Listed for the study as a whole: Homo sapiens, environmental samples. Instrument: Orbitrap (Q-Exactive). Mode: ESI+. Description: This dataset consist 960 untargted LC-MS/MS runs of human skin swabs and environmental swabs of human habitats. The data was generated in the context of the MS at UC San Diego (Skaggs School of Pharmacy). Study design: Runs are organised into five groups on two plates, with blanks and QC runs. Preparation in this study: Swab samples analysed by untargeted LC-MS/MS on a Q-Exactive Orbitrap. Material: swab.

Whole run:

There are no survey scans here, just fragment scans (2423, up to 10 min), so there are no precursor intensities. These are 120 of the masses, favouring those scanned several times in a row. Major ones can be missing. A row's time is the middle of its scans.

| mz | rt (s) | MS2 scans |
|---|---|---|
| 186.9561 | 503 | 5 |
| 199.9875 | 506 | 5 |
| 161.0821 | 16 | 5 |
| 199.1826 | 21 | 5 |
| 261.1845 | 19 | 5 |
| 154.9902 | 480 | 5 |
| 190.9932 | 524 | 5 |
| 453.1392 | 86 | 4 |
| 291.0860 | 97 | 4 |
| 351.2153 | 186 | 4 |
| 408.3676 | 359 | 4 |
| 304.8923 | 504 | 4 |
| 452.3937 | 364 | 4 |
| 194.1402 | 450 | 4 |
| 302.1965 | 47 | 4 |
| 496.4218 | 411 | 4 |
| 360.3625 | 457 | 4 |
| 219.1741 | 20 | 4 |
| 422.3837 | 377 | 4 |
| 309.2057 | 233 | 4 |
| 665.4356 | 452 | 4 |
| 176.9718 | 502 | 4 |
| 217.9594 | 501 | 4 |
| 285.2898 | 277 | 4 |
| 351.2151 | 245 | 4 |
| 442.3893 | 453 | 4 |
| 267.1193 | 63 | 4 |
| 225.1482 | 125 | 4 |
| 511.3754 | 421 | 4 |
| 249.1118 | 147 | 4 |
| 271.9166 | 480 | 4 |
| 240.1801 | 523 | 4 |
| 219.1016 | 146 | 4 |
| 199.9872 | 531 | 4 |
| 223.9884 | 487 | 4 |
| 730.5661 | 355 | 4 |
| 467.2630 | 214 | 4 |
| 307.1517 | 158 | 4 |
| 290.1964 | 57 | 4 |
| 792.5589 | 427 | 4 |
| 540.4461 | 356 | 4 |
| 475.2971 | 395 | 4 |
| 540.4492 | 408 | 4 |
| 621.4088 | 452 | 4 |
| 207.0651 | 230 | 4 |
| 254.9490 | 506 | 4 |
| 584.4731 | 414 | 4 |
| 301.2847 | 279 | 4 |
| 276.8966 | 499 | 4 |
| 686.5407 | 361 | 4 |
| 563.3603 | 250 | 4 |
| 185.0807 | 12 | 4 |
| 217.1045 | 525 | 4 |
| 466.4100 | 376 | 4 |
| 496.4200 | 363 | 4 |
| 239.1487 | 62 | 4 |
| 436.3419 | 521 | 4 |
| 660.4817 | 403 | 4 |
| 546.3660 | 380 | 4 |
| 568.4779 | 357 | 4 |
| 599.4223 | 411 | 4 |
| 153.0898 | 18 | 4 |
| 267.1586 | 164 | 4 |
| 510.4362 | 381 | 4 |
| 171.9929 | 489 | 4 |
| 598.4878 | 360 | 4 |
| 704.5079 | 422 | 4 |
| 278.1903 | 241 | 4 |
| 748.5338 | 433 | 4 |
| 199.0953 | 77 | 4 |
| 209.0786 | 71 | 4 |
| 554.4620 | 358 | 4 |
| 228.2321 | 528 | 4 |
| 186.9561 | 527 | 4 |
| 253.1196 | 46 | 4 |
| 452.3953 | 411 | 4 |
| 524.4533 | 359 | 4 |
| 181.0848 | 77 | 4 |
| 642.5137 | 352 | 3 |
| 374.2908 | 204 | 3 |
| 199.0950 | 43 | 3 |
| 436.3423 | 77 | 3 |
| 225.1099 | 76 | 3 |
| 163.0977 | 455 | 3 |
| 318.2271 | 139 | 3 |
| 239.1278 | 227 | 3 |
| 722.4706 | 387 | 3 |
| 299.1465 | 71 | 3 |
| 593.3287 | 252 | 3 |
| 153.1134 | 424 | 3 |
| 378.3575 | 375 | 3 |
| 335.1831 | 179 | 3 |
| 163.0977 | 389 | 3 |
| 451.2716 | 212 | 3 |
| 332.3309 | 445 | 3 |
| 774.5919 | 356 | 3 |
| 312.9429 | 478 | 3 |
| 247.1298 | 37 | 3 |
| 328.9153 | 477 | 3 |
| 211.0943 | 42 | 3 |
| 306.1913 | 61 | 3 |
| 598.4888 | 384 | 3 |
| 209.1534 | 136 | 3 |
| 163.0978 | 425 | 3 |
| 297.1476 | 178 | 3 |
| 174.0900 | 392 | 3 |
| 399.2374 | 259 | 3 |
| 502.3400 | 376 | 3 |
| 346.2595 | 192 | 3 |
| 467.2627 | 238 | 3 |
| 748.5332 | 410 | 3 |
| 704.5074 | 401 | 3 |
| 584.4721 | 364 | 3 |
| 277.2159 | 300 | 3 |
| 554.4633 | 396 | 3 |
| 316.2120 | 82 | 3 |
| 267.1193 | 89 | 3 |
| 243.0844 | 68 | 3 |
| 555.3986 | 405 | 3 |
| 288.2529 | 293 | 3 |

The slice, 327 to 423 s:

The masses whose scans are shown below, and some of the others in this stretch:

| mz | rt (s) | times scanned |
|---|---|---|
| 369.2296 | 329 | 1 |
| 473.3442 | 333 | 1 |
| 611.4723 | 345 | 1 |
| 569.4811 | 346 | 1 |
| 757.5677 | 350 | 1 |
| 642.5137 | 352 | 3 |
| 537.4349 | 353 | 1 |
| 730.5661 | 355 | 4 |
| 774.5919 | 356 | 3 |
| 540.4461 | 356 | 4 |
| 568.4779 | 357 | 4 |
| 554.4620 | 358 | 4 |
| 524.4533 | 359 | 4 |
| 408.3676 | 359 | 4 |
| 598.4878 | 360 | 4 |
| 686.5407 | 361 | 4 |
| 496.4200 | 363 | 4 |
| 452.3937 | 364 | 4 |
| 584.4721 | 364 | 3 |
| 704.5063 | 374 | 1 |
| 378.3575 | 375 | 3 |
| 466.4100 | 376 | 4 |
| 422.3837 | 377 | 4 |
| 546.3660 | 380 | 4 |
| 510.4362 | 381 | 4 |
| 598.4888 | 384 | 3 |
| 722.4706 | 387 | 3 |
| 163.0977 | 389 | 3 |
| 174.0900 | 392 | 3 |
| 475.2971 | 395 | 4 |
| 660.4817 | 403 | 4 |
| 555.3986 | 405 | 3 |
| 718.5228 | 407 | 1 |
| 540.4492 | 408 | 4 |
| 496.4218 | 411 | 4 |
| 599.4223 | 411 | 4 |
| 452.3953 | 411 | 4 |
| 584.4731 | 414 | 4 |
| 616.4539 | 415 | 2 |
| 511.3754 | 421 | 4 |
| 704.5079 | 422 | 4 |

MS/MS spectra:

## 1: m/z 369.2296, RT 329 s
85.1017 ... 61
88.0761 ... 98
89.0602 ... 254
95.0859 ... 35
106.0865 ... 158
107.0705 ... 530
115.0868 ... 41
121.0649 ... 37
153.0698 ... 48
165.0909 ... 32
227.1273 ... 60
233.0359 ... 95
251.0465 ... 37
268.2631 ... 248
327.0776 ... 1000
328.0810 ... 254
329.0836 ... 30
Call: Composition C17H37O6S+; not identified further. A better scan would help confirm this. Some main peaks are unassigned, so the spectrum may be mixed.

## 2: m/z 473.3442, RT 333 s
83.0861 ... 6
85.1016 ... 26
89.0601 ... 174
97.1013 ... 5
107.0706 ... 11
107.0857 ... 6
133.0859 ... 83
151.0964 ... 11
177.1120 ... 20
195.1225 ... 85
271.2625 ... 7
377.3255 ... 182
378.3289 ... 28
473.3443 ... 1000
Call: C24H50NaO7+; most likely C24H50O7 as [M+Na]+. No structure assigned. Estimated probability 0.90. Likely class: Organooxygen compounds. This ion alone may not settle the call.
Peaks: 85.1016 C6H13+; 107.0706 C4H11O3+; 151.0964 C6H15O4+; 195.1225 C8H19O5+; 377.3255 C21H45O5+; 473.3443 C24H50NaO7+ (precursor)

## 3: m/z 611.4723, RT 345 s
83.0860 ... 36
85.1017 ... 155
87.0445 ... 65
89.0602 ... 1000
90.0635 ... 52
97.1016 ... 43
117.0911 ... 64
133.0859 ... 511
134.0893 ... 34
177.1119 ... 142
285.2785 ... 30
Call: Composition C32H67O10+; not identified further. Estimated probability 0.94.
Peaks: 85.1017 C6H13+; 87.0445 C4H7O2+; 89.0602 C4H9O2+; 97.1016 C7H13+; 117.0911 C6H13O2+; 177.1119 C8H17O4+

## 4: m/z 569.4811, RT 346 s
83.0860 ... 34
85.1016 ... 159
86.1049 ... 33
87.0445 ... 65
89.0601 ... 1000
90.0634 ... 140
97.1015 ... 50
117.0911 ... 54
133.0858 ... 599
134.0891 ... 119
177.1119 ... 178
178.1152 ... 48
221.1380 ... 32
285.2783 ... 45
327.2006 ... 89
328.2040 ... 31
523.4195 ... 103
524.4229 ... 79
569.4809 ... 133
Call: [M+NH4]+ of C30H62O8; a weak lead is CCCCCCCCCCCCCCCCOCCOCCOCCOCCOCCOCCOCCO or something close to it. Estimated probability 0.51. Likely class: Organooxygen compounds. What was isolated is the M+1 isotope of that ion.

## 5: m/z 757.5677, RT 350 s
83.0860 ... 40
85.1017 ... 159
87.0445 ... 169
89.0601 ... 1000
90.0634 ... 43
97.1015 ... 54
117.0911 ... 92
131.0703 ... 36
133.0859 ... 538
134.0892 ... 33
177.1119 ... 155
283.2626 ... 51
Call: C39H81O13+; most likely C39H80O13 as [M+H]+. No structure assigned. Estimated probability 0.97. Likely class: Organooxygen compounds.
Peaks: 83.0860 C6H11+; 85.1017 C6H13+; 87.0445 C4H7O2+; 89.0601 C4H9O2+; 97.1015 C7H13+; 117.0911 C6H13O2+; 177.1119 C8H17O4+; 283.2626 C18H35O2+
Structure candidates for C39H80O13 [M+H]+, most likely first: CCCCCCCCCCCCCCCOCCOCCOCCOCCOCCOCCOCCOCCOCCOCCOCCOCCO (0.18); CCCCCCCCCCCCOCCOCCOCCOCCOCCOCCOCCOCCOCCOCCOCCOCCOC(C)C (0.06); CCCCCCCCCCCCCOCC(C)OCC(C)OCCOCCOCCOCCOCCOCCOCCOCCOCCOCCO (in silico) (0.03); something else (0.73)

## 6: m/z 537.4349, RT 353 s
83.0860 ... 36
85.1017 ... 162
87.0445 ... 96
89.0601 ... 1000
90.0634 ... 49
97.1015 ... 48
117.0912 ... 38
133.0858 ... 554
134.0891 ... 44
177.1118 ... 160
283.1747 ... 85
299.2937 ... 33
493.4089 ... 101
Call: C29H61O8+; most likely C29H60O8 as [M+H]+. No structure assigned. Estimated probability 0.97.
Peaks: 85.1017 C6H13+; 87.0445 C4H7O2+; 97.1015 C7H13+; 283.1747 C12H27O7+; 493.4089 C27H57O7+
Structure candidates for C29H60O8 [M+H]+, most likely first: CCCCCCCCCCCCCCCOCCOCCOCCOCCOCCOCCOCCO (0.37); CC(C)CCCC(C)CCCC(C)CCOCCOCCOCCOCCOCCOCCOCCO (0.03); something else (0.60)

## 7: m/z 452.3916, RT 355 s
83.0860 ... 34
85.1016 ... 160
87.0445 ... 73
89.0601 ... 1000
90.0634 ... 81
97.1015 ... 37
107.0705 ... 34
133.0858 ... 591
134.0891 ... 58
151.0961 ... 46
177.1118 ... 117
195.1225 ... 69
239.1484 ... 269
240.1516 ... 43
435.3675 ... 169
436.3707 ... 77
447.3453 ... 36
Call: [M+NH4]+ of C24H50O6; a weak lead is CCCCCCCCCCCCCCOCCOCCOCCOCCOCCO or something close to it. Estimated probability 0.52. Likely class: Organooxygen compounds.
Peaks: 85.1016 C6H13+; 87.0445 C4H7O2+; 151.0961 C6H15O4+; 195.1225 C8H19O5+; 239.1484 C10H23O6+; 435.3675 C24H51O6+
Structure candidates for C24H50O6 [M+NH4]+, most likely first: CCCCCCCCCCCCCCOCCOCCOCCOCCOCCO (0.37); something else (0.63)

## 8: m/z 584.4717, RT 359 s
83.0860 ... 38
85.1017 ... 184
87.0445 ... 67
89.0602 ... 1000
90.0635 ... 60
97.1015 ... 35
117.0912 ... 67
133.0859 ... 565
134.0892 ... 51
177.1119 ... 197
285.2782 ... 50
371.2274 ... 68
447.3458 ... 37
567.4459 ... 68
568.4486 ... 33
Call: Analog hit: Polidocanol | CCCCCCCCCCCCOCCOCCOCCOCCOCCOCCOCCOCCOCCO | [M+NH4]+ | delta -15.9949 | -O. So [M+NH4]+ of C30H62O9. Most simply one oxygen fewer (a deoxy form), position undetermined. The link is tentative.
Peaks: 83.0860 C6H11+; 85.1017 C6H13+; 87.0445 C4H7O2+; 89.0602 C4H9O2+; 97.1015 C7H13+; 117.0912 C6H13O2+; 177.1119 C8H17O4+; 285.2782 C18H37O2+; 371.2274 C16H35O9+; 567.4459 C30H63O9+

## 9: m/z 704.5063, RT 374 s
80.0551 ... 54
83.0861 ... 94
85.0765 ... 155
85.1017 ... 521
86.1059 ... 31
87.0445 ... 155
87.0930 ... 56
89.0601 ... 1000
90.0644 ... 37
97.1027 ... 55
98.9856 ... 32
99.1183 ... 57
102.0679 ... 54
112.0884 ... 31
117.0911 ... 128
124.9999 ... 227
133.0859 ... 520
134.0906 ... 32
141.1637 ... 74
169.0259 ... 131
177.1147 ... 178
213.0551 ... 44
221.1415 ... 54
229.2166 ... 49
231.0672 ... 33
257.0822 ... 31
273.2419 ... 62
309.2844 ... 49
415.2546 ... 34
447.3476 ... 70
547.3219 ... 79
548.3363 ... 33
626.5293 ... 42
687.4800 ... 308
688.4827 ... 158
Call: Precursor loses NH3 to 687.4800. Low-mass fragments fit 141.1637 C10H21+, 117.0911 C6H13O2+, 89.0601 C4H9O2+, 87.0445 C4H7O2+, 85.1017 C6H13+, 85.0765 C4H9N2+, 83.0861 C6H11+. Ranked ion formulas (unconfirmed): C33H76N3O8P2+, score 0.45. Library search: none.

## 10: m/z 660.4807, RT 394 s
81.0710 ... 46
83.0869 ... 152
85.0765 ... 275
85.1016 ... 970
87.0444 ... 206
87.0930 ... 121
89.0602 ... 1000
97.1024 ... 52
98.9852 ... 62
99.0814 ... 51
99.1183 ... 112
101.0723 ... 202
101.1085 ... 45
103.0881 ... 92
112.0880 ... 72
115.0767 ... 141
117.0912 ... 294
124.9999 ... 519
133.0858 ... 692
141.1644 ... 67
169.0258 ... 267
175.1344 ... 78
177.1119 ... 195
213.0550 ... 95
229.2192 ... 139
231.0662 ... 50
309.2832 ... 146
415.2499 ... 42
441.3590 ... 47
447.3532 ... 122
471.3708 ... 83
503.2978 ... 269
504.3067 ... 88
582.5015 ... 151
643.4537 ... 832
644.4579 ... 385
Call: C32H71NO10P+; most likely C32H67O10P as [M+NH4]+. No structure assigned. Estimated probability 0.92.
Peaks: 85.1016 C6H13+; 87.0444 C4H7O2+; 89.0602 C4H9O2+; 98.9852 H4O4P+; 99.0814 C6H11O+; 117.0912 C6H13O2+; 124.9999 C2H6O4P+; 141.1644 C10H21+; 169.0258 C4H10O5P+; 177.1119 C8H17O4+; 503.2978 C22H48O10P+; 643.4537 C32H68O10P+
Structure candidates for C32H67O10P [M+NH4]+, most likely first: bis[2-[2-(2-decoxyethoxy)ethoxy]ethyl] hydrogen phosphate, CCCCCCCCCCOCCOCCOCCOP(=O)(O)OCCOCCOCCOCCCCCCCCCC (0.38); something else (0.62)

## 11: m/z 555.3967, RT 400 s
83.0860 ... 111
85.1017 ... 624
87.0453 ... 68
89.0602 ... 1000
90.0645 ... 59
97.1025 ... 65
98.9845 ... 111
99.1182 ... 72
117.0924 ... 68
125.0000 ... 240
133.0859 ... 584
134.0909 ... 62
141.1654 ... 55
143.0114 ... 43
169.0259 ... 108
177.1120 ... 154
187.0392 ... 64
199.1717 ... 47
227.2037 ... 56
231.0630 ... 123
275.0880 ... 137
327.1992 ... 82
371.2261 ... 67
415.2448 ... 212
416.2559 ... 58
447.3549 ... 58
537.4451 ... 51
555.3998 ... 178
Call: Low-mass fragments fit 89.0602 C4H9O2+, 85.1017 C6H13+, 83.0860 C6H11+. No formula scored well. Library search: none.

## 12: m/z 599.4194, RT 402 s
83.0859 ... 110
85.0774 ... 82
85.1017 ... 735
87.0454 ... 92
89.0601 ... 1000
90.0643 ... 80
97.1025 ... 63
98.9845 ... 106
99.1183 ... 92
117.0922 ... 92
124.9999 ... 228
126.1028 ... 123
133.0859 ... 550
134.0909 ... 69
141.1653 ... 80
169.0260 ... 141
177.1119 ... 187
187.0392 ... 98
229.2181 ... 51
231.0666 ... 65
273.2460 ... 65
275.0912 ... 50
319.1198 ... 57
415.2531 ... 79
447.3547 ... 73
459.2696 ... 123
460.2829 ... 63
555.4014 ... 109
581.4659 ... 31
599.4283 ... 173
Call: Low-mass fragments fit 89.0601 C4H9O2+, 85.1017 C6H13+, 83.0859 C6H11+. No formula scored well. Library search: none.

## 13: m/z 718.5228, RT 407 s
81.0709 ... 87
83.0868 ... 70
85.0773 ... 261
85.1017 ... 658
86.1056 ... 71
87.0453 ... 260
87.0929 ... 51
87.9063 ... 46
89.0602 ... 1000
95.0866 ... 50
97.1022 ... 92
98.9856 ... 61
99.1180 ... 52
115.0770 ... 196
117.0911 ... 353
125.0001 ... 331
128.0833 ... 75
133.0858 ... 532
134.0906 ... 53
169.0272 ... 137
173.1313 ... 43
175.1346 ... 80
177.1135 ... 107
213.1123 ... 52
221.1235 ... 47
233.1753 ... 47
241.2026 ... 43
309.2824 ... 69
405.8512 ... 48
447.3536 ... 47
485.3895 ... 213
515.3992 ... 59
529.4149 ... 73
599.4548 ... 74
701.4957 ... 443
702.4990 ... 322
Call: Precursor loses NH3 to 701.4957. Low-mass fragments fit 117.0911 C6H13O2+, 89.0602 C4H9O2+, 85.1017 C6H13+. No formula scored well. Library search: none.

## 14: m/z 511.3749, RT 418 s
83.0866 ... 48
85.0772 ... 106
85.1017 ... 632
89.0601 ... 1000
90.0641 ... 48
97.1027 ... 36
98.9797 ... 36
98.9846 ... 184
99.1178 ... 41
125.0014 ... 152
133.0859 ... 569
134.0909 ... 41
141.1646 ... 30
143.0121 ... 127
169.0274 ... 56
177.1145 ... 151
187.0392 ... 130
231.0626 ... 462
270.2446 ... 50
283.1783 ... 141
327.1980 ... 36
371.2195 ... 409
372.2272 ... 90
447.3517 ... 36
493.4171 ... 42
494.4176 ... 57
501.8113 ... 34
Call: Low-mass fragments fit 89.0601 C4H9O2+, 85.1017 C6H13+. No formula scored well. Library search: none.

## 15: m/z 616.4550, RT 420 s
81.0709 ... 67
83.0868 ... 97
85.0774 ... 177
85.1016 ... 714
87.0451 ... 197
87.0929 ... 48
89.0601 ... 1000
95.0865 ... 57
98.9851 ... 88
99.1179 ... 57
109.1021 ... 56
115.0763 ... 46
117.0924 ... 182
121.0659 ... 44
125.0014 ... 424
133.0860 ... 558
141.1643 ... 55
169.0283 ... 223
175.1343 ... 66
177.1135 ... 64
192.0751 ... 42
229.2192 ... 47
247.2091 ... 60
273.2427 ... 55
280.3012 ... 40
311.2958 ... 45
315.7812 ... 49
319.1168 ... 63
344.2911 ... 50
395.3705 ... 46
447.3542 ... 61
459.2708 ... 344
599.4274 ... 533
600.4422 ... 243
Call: Precursor loses NH3 to 599.4274. Low-mass fragments fit 141.1643 C10H21+, 89.0601 C4H9O2+, 85.1016 C6H13+. No formula scored well. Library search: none.

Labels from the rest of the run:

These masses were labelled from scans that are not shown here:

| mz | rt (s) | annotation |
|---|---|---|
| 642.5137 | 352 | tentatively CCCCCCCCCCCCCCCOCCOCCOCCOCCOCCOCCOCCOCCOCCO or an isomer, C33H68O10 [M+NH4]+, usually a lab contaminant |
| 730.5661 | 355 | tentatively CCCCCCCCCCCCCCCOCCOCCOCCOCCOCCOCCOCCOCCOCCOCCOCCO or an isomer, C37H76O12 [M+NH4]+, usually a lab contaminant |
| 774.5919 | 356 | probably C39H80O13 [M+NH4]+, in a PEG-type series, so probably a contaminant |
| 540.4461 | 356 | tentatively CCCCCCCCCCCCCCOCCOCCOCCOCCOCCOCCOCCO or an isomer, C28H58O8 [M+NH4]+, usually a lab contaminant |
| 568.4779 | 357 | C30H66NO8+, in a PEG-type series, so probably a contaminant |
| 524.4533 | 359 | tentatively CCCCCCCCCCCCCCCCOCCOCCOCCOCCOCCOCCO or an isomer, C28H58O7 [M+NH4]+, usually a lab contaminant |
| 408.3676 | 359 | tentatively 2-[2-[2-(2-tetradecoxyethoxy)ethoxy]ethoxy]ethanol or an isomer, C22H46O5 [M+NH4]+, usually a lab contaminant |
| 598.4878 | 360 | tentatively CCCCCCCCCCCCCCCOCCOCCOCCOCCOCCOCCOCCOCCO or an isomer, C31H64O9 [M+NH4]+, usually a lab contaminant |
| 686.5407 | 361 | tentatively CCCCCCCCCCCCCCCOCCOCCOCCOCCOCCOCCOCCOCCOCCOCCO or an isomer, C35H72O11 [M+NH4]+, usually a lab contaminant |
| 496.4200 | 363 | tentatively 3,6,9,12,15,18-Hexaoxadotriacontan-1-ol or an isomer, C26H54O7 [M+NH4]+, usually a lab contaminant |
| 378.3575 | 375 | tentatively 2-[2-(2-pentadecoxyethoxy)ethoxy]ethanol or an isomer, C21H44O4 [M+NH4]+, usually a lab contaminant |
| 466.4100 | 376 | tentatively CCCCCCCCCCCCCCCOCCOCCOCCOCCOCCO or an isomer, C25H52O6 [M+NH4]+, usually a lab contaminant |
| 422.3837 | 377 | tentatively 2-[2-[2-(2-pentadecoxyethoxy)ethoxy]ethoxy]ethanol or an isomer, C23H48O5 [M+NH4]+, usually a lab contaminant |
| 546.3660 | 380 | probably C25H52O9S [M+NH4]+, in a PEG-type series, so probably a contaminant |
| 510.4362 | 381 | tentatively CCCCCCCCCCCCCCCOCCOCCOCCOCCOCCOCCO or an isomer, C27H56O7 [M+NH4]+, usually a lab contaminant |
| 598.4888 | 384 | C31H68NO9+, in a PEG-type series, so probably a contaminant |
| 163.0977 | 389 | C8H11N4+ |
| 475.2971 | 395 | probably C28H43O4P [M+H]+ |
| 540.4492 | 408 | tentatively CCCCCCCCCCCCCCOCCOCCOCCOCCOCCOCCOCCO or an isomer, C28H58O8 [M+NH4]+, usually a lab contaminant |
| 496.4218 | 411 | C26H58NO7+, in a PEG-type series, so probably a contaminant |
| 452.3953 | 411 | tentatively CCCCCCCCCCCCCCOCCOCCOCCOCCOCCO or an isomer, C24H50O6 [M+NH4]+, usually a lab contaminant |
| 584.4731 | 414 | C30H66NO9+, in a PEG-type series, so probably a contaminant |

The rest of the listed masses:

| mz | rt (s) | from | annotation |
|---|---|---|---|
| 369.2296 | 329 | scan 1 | probably C17H37O6S+ (the spectrum may be mixed) |
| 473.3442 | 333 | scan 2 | probably C24H50O7 [M+Na]+ |
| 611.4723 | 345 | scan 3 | C32H67O10+, in a PEG-type series, so probably a contaminant |
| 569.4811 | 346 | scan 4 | perhaps an isotope peak of C30H66NO8+ |
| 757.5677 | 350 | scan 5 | probably C39H80O13 [M+H]+ |
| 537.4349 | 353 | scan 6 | probably C29H60O8 [M+H]+, in a PEG-type series, so probably a contaminant |
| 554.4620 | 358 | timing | probably [M+NH4]+ of the molecule that gives 537.4349 (C29H60O8), in a PEG-type series, so probably a contaminant |
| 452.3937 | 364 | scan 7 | tentatively CCCCCCCCCCCCCCOCCOCCOCCOCCOCCO or an isomer, C24H50O6 [M+NH4]+, usually a lab contaminant |
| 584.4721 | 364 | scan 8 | probably C30H62O9 [M+NH4]+, in a PEG-type series, so probably a contaminant |
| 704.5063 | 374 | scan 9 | not assigned |
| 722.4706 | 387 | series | probably an ethoxylated polymer, one of a series 44.026 Da apart in neutral mass |
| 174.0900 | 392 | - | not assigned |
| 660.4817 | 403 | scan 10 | probably C32H67O10P [M+NH4]+ |
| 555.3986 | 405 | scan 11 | not assigned |
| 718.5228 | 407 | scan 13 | not assigned |
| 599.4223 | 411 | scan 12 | not assigned |
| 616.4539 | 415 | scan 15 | not assigned |
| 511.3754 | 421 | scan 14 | not assigned |
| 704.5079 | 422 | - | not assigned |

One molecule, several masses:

- At 353 s, 2 masses probably come from one molecule, C29H60O8, in a PEG-type series, so probably a contaminant: 537.4349 [M+H]+ and 554.4620 [M+NH4]+.